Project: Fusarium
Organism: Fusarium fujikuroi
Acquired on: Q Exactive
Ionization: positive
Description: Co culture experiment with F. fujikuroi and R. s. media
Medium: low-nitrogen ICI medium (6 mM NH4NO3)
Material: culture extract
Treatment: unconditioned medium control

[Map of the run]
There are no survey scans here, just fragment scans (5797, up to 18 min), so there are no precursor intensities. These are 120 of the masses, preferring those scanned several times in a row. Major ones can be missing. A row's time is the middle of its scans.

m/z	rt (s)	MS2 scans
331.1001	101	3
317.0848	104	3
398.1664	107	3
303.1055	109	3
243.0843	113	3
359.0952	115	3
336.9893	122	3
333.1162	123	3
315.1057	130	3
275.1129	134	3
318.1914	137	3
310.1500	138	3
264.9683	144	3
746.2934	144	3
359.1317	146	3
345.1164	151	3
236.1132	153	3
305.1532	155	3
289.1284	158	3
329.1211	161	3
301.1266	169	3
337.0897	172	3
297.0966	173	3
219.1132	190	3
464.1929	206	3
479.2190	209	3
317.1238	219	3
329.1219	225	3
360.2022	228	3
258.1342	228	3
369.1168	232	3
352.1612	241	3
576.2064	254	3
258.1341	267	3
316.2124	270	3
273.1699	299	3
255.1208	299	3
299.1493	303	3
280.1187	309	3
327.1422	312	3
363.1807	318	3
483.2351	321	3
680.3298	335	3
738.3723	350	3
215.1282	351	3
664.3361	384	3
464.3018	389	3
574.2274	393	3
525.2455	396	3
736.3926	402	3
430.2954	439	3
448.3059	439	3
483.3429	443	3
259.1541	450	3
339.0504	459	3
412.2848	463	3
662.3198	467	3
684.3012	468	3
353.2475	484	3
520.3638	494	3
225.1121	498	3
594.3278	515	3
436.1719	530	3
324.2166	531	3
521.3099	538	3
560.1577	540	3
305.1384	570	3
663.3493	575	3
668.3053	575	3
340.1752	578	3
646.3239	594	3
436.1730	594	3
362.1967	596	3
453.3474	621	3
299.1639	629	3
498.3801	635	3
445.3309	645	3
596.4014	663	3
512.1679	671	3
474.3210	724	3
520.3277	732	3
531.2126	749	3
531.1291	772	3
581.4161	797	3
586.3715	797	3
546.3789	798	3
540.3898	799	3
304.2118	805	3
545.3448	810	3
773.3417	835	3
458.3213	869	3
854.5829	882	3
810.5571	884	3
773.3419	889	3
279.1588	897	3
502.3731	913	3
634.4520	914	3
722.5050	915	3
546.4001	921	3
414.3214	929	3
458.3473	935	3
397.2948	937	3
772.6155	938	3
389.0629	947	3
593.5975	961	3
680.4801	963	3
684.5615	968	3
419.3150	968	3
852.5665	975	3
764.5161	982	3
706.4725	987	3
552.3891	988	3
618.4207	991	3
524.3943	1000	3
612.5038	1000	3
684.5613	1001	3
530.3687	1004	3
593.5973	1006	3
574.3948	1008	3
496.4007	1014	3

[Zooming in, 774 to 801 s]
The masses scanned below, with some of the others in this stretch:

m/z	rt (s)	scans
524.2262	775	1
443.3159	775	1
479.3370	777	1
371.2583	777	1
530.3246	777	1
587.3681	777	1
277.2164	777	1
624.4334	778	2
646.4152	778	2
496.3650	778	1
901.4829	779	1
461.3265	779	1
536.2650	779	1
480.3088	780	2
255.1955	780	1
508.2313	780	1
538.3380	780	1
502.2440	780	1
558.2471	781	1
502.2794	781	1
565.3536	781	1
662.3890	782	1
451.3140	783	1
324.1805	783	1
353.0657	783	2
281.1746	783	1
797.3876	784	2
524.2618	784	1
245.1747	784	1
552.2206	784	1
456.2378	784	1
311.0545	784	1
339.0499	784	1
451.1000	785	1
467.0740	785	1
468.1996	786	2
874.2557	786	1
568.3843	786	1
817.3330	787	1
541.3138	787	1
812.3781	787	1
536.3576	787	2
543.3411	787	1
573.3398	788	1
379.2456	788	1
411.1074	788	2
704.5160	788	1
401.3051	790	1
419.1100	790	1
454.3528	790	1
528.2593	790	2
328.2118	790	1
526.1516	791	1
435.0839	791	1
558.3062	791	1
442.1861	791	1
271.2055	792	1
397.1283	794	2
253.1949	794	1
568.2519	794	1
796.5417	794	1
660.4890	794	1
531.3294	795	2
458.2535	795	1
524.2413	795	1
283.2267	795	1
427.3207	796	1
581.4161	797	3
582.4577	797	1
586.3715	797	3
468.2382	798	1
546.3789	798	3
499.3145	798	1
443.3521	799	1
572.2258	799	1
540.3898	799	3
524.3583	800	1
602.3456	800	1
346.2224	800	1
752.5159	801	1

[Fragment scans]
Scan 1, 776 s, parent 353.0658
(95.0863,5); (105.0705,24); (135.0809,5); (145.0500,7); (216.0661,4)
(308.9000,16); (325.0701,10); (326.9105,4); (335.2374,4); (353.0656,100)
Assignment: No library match. Formula: undetermined. Small ions: 105.0705 C8H9+, 95.0863 C7H11+.

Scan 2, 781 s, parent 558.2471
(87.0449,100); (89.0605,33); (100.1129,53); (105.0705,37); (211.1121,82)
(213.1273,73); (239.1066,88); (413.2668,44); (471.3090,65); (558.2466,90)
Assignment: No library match. Formula: undetermined. Small ions: 105.0705 C8H9+, 100.1129 C6H14N+, 89.0605 C4H9O2+, 87.0449 C4H7O2+. Often a marker: 89.0605 (polyethylene glycol unit); isomers are possible.

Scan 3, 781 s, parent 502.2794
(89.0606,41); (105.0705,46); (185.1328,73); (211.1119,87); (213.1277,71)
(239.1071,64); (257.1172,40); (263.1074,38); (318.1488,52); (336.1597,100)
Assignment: Ion C28H40NO7+, likely [M+H]+ of C28H39NO7; structure open.
Fragment ions: 336.1597 = C18H24O6+•; 318.1488 = C18H22O5+•; 263.1074 = C18H15O2+; 257.1172 = C16H17O3+; 239.1071 = C16H15O2+; 213.1277 = C15H17O+; 211.1119 = C15H15O+; 185.1328 = C14H17+; 105.0705 = C8H9+

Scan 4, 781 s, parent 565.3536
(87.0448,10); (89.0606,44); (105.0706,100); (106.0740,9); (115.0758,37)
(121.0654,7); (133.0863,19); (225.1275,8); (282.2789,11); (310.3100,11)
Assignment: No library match. Formula: undetermined. Small ions: 121.0654 C8H9O+, 105.0706 C8H9+, 89.0606 C4H9O2+, 87.0448 C4H7O2+. Often a marker: 89.0606 (polyethylene glycol unit); isomers are possible.

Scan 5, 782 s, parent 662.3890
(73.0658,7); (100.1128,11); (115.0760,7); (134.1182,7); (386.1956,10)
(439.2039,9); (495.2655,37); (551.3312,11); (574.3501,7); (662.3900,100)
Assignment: Best ion formula, uncertain: C32H57KN5O7+. This ion alone may not settle the call.
Fragment ions: 662.3900 = C32H57KN5O7+ precursor; 134.1182 = C6H16NO2+; 115.0760 = C6H11O2+; 100.1128 = C6H14N+; 73.0658 = C4H9O+

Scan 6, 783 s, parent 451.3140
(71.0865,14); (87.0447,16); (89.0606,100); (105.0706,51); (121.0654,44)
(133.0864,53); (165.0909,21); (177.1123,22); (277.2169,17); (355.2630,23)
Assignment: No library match. Ranked ion formulas (unconfirmed): C25H43N2O5+ 0.10. Small ions: 121.0654 C8H9O+, 105.0706 C8H9+, 89.0606 C4H9O2+, 87.0447 C4H7O2+, 71.0865 C5H11+. Often a marker: 89.0606 (polyethylene glycol unit); isomers are possible.

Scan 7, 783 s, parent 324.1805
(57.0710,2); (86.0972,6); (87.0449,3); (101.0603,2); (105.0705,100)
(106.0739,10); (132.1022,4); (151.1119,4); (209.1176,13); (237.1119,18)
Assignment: Best ion formula, uncertain: C17H26NO5+.
Fragment ions: 237.1119 = C13H17O4+; 209.1176 = C12H17O3+; 151.1119 = C10H15O+; 105.0705 = C8H9+; 86.0972 = C5H12N+

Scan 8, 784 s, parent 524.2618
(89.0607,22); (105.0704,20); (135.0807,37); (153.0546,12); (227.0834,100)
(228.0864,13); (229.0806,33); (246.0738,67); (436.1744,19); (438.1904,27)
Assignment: Appears at about the same time as scan 3, and the two masses fit one molecule, C28H39NO7, as [M+H]+ there and [M+Na]+ here. Going by this scan only: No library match. Ranked ion formulas (unconfirmed): C23H43NO10P+ 0.25. Small ions: 105.0704 C8H9+, 89.0607 C4H9O2+. Often a marker: 89.0607 (polyethylene glycol unit); isomers are possible.

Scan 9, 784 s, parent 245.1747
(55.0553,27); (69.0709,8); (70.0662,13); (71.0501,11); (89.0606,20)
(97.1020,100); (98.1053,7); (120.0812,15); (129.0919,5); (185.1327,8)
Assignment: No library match. Formula: undetermined. Small ions: 120.0812 C8H10N+, 97.1020 C7H13+, 89.0606 C4H9O2+, 71.0501 C4H7O+, 70.0662 C4H8N+, 69.0709 C5H9+, 55.0553 C4H7+. Often a marker: 120.0812 (phenylalanine immonium), 89.0606 (polyethylene glycol unit); isomers are possible.

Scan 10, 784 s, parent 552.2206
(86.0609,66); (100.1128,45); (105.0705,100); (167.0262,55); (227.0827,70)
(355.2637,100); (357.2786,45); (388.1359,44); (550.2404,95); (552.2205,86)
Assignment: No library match. Formula: undetermined. Small ions: 105.0705 C8H9+, 100.1128 C6H14N+, 86.0609 C4H8NO+.

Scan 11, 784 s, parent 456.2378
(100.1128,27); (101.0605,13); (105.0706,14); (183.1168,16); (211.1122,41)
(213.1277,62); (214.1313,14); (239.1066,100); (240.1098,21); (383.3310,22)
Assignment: Best ion formula, uncertain: C26H34NO6+.
Fragment ions: 239.1066 = C16H15O2+; 213.1277 = C15H17O+; 211.1122 = C15H15O+; 183.1168 = C14H15+; 105.0706 = C8H9+; 101.0605 = C5H9O2+; 100.1128 = C6H14N+
Candidates for C26H33NO6 [M+H]+, with the chance of each: Erythroskyrin, CC1CC2OC(C=CC=CC=CC=CC=CC(O)=C3C(=O)C(C(C)C)N(C)C3=O)C(O)C2O1, p=19%; something else, p=81%

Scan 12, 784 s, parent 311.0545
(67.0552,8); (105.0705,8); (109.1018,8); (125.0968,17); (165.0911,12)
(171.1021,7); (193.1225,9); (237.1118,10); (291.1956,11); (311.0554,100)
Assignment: Best ion formula, uncertain: C17H11O6+. This ion alone may not settle the call.

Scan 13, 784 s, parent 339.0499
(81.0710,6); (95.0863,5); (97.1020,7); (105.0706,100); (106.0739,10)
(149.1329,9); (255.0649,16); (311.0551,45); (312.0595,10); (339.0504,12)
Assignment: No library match. Formula: undetermined. Neutral losses: CO to 311.0551. Small ions: 105.0706 C8H9+, 97.1020 C7H13+, 95.0863 C7H11+, 81.0710 C6H9+.

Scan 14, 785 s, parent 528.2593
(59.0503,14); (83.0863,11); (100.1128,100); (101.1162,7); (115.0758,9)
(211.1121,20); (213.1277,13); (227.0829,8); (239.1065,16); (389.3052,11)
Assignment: Best ion formula, uncertain: C29H38NO8+. This ion alone may not settle the call.
Fragment ions: 239.1065 = C16H15O2+; 213.1277 = C15H17O+; 211.1121 = C15H15O+; 115.0758 = C6H11O2+; 100.1128 = C6H14N+; 83.0863 = C6H11+; 59.0503 = C3H7O+

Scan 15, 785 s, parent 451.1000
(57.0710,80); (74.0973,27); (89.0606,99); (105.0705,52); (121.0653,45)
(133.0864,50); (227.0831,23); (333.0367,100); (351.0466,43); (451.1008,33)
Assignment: Ion C22H20NaO9+, likely [M+Na]+ of C22H20O9; structure open.
Fragment ions: 451.1008 = C22H20NaO9+ precursor; 351.0466 = C17H12NaO7+; 333.0367 = C17H10NaO6+; 133.0864 = C6H13O3+; 121.0653 = C8H9O+; 105.0705 = C8H9+; 89.0606 = C4H9O2+; 57.0710 = C4H9+

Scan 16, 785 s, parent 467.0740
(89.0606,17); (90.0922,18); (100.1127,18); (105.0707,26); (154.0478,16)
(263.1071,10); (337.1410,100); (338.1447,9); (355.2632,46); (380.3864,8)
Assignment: Elutes with scan 15, and together they fit one molecule, C22H20O9, as [M+Na]+ there and [M+K]+ here. From this scan alone: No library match. Formula: undetermined. Small ions: 105.0707 C8H9+, 100.1127 C6H14N+, 90.0922 C4H12NO+, 89.0606 C4H9O2+. Often a marker: 89.0606 (polyethylene glycol unit); isomers are possible.

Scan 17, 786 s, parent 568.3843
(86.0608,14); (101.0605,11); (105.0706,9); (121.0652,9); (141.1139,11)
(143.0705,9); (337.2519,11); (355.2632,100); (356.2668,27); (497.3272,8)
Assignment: Ion C31H54NO8+, likely [M+NH4]+ of C31H50O8; structure open. Some main peaks are unassigned, so the spectrum may be mixed.

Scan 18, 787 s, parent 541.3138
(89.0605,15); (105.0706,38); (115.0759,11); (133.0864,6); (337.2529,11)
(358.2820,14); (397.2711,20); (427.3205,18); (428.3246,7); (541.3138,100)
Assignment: Best ion formula, uncertain: C30H46NaO7+. This scan alone may not settle the call.
Fragment ions: 541.3138 = C30H46NaO7+ precursor; 397.2711 = C24H38NaO3+; 115.0759 = C6H11O2+; 105.0706 = C8H9+
Candidates for C30H46O7 [M+Na]+, with the chance of each: Cucurbitacin F, CC(C)(O)C=CC(=O)C(C)(O)C1C(O)CC2(C)C3CC=C4C(CC(O)C(O)C4(C)C)C3(C)C(=O)CC12C, p=11%; something else, p=89%

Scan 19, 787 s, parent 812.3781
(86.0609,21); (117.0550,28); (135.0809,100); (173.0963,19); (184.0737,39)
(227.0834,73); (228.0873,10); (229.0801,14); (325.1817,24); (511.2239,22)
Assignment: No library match. Formula: undetermined. Small ions: 117.0550 C5H9O3+, 86.0609 C4H8NO+.

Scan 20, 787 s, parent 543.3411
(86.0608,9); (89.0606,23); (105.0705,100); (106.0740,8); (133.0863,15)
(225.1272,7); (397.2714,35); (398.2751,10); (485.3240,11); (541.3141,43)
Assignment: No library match. Formula: undetermined. Small ions: 105.0705 C8H9+, 89.0606 C4H9O2+, 86.0608 C4H8NO+. Often a marker: 89.0606 (polyethylene glycol unit); isomers are possible.

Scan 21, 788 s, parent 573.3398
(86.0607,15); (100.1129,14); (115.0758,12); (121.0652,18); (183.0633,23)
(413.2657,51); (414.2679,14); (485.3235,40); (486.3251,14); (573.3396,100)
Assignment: Elutes with scan 17, and together they fit one molecule, C31H50O8, as [M+NH4]+ there and [M+Na]+ here. The ion is then C31H50NaO8+.
Fragment ions: 573.3396 = C31H50NaO8+ precursor; 485.3235 = C28H46NaO5+; 413.2657 = C24H38NaO4+; 183.0633 = C7H12NaO4+; 121.0652 = C8H9O+; 115.0758 = C6H11O2+
Candidates for C31H50O8 [M+Na]+, with the chance of each: CC(CCC(=O)O)C1CCC2C3C(O)CC4CC(OC(=O)CCCCCC(=O)O)CCC4(C)C3CC(O)C12C (in silico), p=8%; CC(=O)OC1OCCCC1OC(=O)CCC(C)C1CCC2C3C(O)CC4CC(O)CCC4(C)C3CC(O)C12C, p=4%; something else, p=88%

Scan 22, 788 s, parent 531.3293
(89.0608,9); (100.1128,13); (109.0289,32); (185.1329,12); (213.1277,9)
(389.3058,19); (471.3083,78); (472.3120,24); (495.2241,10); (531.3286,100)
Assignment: Ion C29H48NaO7+, likely [M+Na]+ of C29H48O7; structure open.
Fragment ions: 531.3286 = C29H48NaO7+ precursor; 471.3083 = C27H44NaO5+; 213.1277 = C15H17O+; 185.1329 = C14H17+; 109.0289 = C6H5O2+

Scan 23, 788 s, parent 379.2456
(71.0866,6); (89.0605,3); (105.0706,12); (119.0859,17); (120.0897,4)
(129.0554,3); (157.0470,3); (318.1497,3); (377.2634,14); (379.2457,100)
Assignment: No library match. Formula: undetermined. Small ions: 129.0554 C6H9O3+, 119.0859 C9H11+, 105.0706 C8H9+, 89.0605 C4H9O2+, 71.0866 C5H11+. Often a marker: 89.0605 (polyethylene glycol unit); isomers are possible.

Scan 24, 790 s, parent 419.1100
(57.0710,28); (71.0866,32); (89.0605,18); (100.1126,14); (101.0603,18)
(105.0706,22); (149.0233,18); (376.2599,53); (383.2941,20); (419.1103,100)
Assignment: Best ion formula, uncertain: C22H20NaO7+. This ion alone may not settle the call.
Fragment ions: 419.1103 = C22H20NaO7+ precursor; 149.0233 = C8H5O3+; 105.0706 = C8H9+; 101.0603 = C5H9O2+; 89.0605 = C4H9O2+; 71.0866 = C5H11+; 57.0710 = C4H9+

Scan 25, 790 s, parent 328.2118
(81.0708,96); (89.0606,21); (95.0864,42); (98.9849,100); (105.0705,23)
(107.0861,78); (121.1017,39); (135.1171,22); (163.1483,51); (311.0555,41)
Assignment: Ion formula C17H30NO5+; adduct and structure open.
Fragment ions: 163.1483 = C12H19+; 135.1171 = C10H15+; 121.1017 = C9H13+; 107.0861 = C8H11+; 105.0705 = C8H9+; 95.0864 = C7H11+; 81.0708 = C6H9+

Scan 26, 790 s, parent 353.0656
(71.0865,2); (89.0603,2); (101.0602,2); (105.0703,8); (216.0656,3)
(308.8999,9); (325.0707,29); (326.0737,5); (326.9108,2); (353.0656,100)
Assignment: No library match. Ranked ion formulas (unconfirmed): C19H13O7+ 0.55. Neutral losses: CO to 325.0707. Small ions: 105.0703 C8H9+, 89.0603 C4H9O2+, 71.0865 C5H11+.

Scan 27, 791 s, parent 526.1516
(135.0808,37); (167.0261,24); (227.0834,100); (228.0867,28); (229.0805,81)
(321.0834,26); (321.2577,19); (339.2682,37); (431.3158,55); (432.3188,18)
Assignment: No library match. Formula: undetermined.

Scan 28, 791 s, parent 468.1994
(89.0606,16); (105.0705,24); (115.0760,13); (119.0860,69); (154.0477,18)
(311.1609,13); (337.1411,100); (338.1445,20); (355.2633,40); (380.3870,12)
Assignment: Ion C24H31NNaO7+, likely [M+Na]+ of C24H31NO7; structure open. This scan alone may not settle the call.
Fragment ions: 337.1411 = C19H22NaO4+; 311.1609 = C18H24NaO3+; 154.0477 = C5H9NNaO3+; 119.0860 = C9H11+; 115.0760 = C6H11O2+; 105.0705 = C8H9+

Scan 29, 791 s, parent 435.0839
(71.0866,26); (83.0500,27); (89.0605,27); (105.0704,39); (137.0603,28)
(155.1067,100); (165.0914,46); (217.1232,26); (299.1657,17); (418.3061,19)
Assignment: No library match. Formula: undetermined. Small ions: 105.0704 C8H9+, 89.0605 C4H9O2+, 83.0500 C5H7O+, 71.0866 C5H11+. Often a marker: 89.0605 (polyethylene glycol unit); isomers are possible.

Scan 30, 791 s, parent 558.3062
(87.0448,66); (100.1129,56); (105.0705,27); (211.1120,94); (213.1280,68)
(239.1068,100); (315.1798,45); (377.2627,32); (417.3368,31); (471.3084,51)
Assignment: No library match. Formula: undetermined. Small ions: 105.0705 C8H9+, 100.1129 C6H14N+, 87.0448 C4H7O2+.

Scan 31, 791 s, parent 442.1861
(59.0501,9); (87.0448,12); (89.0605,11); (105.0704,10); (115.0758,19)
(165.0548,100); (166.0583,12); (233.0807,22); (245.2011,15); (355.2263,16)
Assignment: Best ion formula, uncertain: C24H28NO7+.
Fragment ions: 233.0807 = C13H13O4+; 165.0548 = C9H9O3+; 115.0758 = C6H11O2+; 105.0704 = C8H9+; 87.0448 = C4H7O2+; 59.0501 = C3H7O+

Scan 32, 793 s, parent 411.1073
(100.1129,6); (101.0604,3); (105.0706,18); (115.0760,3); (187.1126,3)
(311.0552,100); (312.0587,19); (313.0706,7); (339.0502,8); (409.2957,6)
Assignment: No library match. Ranked ion formulas (unconfirmed): C20H19ClF3N2O2+ 0.42; C19H19F3N2O3P+ 0.21. Small ions: 105.0706 C8H9+, 100.1129 C6H14N+.

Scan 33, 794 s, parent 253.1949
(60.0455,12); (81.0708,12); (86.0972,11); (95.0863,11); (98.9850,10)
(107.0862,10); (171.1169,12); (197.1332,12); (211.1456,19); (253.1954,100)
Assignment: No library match. Formula: undetermined. Neutral losses: C4H8 to 197.1332. Small ions: 171.1169 C13H15+, 107.0862 C8H11+, 95.0863 C7H11+, 81.0708 C6H9+.

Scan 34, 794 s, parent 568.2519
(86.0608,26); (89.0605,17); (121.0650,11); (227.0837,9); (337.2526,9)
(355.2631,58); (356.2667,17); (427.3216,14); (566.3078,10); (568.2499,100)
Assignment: Best ion formula, uncertain: C29H39NNaO9+. This ion alone may not settle the call.
Fragment ions: 568.2499 = C29H39NNaO9+ precursor; 121.0650 = C8H9O+; 89.0605 = C4H9O2+; 86.0608 = C4H8NO+

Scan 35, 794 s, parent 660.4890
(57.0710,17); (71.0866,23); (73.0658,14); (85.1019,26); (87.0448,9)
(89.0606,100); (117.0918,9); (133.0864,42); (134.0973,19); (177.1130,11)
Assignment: [M+NH4]+ of C32H66O12; a weak lead is CCCCCCCCCCOCCOCCOCCOCCOCCOCCOCCOCCOCCOCCOCCO or something close to it. Likely class: Organooxygen compounds.
Fragment ions: 177.1130 = C8H17O4+; 133.0864 = C6H13O3+; 117.0918 = C6H13O2+; 89.0606 = C4H9O2+; 87.0448 = C4H7O2+; 85.1019 = C6H13+; 73.0658 = C4H9O+; 71.0866 = C5H11+; 57.0710 = C4H9+

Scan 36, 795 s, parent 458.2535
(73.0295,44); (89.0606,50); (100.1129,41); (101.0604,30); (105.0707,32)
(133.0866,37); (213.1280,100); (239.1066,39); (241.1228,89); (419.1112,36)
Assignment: Best ion formula, uncertain: C26H36NO6+.
Fragment ions: 241.1228 = C16H17O2+; 239.1066 = C16H15O2+; 213.1280 = C15H17O+; 105.0707 = C8H9+; 101.0604 = C5H9O2+; 100.1129 = C6H14N+; 73.0295 = C3H5O2+

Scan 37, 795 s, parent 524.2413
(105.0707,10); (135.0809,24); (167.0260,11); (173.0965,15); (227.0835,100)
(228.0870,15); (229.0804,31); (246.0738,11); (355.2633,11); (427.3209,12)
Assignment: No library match. Ranked ion formulas (unconfirmed): C26H39NO8P+ 0.14. Small ions: 105.0707 C8H9+.

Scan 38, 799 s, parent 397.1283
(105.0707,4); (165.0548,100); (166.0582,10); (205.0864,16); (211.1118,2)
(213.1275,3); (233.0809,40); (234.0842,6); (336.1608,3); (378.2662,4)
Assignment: Ion C22H21O7+, likely [M+H]+ of C22H20O7; structure open.
Fragment ions: 233.0809 = C13H13O4+; 205.0864 = C12H13O3+; 165.0548 = C9H9O3+
Candidates for C22H20O7 [M+H]+, with the chance of each: CC=CC1=CC2=CC(=O)C(C)(OC(=O)c3c(C)cc(O)cc3OC)C(=O)C2=CO1, p=10%; something else, p=90%

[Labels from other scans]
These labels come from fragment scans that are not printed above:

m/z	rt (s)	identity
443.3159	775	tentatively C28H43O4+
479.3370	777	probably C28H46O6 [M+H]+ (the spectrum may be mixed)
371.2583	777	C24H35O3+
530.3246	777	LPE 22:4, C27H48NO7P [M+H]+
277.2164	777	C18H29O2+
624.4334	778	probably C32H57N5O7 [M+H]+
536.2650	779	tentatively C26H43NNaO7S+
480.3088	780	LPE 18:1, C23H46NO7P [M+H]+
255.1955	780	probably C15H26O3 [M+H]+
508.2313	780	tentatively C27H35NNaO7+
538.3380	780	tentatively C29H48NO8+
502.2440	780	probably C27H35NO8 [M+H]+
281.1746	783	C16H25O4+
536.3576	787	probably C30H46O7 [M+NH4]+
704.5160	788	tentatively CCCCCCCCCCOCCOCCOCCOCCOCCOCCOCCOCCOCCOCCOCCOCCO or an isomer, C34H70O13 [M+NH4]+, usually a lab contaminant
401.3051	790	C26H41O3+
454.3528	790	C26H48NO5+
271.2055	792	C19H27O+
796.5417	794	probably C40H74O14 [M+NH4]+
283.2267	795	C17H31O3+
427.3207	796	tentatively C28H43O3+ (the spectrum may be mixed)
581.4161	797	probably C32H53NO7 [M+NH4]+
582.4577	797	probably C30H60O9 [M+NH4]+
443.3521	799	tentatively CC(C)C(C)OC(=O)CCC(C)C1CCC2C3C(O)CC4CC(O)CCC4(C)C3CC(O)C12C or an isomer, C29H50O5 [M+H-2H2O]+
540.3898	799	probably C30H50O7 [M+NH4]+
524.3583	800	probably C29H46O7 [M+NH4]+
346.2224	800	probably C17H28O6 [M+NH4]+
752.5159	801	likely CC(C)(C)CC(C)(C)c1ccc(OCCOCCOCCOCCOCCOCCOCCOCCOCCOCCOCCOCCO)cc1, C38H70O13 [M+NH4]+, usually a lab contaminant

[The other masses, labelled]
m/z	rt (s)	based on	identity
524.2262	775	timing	probably [M+Na]+ of the molecule that gives 502.2440 (C27H35NO8)
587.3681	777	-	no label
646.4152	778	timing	probably [M+Na]+ of the molecule that gives 624.4334 (C32H57N5O7)
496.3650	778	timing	probably [M+NH4]+ of the molecule that gives 479.3370 (C28H46O6)
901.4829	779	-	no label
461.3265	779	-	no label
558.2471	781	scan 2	no label
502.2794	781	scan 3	probably C28H39NO7 [M+H]+
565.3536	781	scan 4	no label
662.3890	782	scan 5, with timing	probably [M+K]+ of the molecule that gives 624.4334 (C32H57N5O7)
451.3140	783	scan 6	no label
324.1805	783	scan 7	tentatively C17H26NO5+
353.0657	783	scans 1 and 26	no label
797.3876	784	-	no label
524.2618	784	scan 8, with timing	probably [M+Na]+ of the molecule that gives 502.2794 (C28H39NO7)
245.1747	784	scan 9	no label
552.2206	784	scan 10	no label
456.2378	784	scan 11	tentatively C26H34NO6+
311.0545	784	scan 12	tentatively C17H11O6+
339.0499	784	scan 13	no label
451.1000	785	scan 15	probably C22H20O9 [M+Na]+
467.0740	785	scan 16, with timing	probably [M+K]+ of the molecule that gives 451.1000 (C22H20O9)
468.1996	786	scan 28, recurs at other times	probably C24H31NO7 [M+Na]+ (perhaps background, or a peak's tail)
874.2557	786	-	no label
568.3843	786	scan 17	probably C31H50O8 [M+NH4]+ (the spectrum may be mixed)
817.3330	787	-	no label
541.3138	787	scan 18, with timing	probably [M+Na]+ of the molecule that gives 536.3576 (C30H46O7)
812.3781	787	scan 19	no label
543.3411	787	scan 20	no label
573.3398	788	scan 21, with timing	probably [M+Na]+ of the molecule that gives 568.3843 (C31H50O8)
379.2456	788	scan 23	no label
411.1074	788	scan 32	no label
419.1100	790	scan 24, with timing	probably [M+Na]+ of the molecule that gives 397.1283 (C22H20O7)
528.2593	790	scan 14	tentatively C29H38NO8+
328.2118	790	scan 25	C17H30NO5+
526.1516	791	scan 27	no label
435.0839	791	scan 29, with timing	probably [M+K]+ of the molecule that gives 397.1283 (C22H20O7)
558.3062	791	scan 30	no label
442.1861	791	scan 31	tentatively C24H28NO7+
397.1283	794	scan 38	probably C22H20O7 [M+H]+
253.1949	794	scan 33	no label
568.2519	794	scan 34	tentatively C29H39NNaO9+
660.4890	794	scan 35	tentatively CCCCCCCCCCOCCOCCOCCOCCOCCOCCOCCOCCOCCOCCOCCO or an isomer, C32H66O12 [M+NH4]+, usually a lab contaminant
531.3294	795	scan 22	probably C29H48O7 [M+Na]+
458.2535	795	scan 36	tentatively C26H36NO6+
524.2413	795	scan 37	no label
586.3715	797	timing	probably [M+Na]+ of the molecule that gives 581.4161 (C32H53NO7)
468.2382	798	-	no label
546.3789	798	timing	probably [M+H-H2O]+ of the molecule that gives 581.4161 (C32H53NO7)
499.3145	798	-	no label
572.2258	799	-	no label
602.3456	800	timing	probably [M+K]+ of the molecule that gives 581.4161 (C32H53NO7)

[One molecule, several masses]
- At 777 s, 2 masses probably come from one molecule, C28H46O6: 479.3370 [M+H]+ and 496.3650 [M+NH4]+.
- At 778 s, 3 masses probably come from one molecule, C32H57N5O7: 624.4334 [M+H]+, 646.4152 [M+Na]+ and 662.3890 [M+K]+.
- At 780 s, 2 masses probably come from one molecule, C27H35NO8: 502.2440 [M+H]+ and 524.2262 [M+Na]+.
- At 781 s, 2 masses probably come from one molecule, C28H39NO7: 502.2794 [M+H]+ and 524.2618 [M+Na]+.
- At 785 s, 2 masses probably come from one molecule, C22H20O9: 451.1000 [M+Na]+ and 467.0740 [M+K]+.
- At 786 s, 2 masses probably come from one molecule, C31H50O8: 568.3843 [M+NH4]+ and 573.3398 [M+Na]+.
- At 787 s, 2 masses probably come from one molecule, C30H46O7: 536.3576 [M+NH4]+ and 541.3138 [M+Na]+.
- At 794 s, 3 masses probably come from one molecule, C22H20O7: 397.1283 [M+H]+, 419.1100 [M+Na]+ and 435.0839 [M+K]+.
- At 797 s, 4 masses probably come from one molecule, C32H53NO7: 581.4161 [M+NH4]+, 586.3715 [M+Na]+, 602.3456 [M+K]+ and 546.3789 [M+H-H2O]+.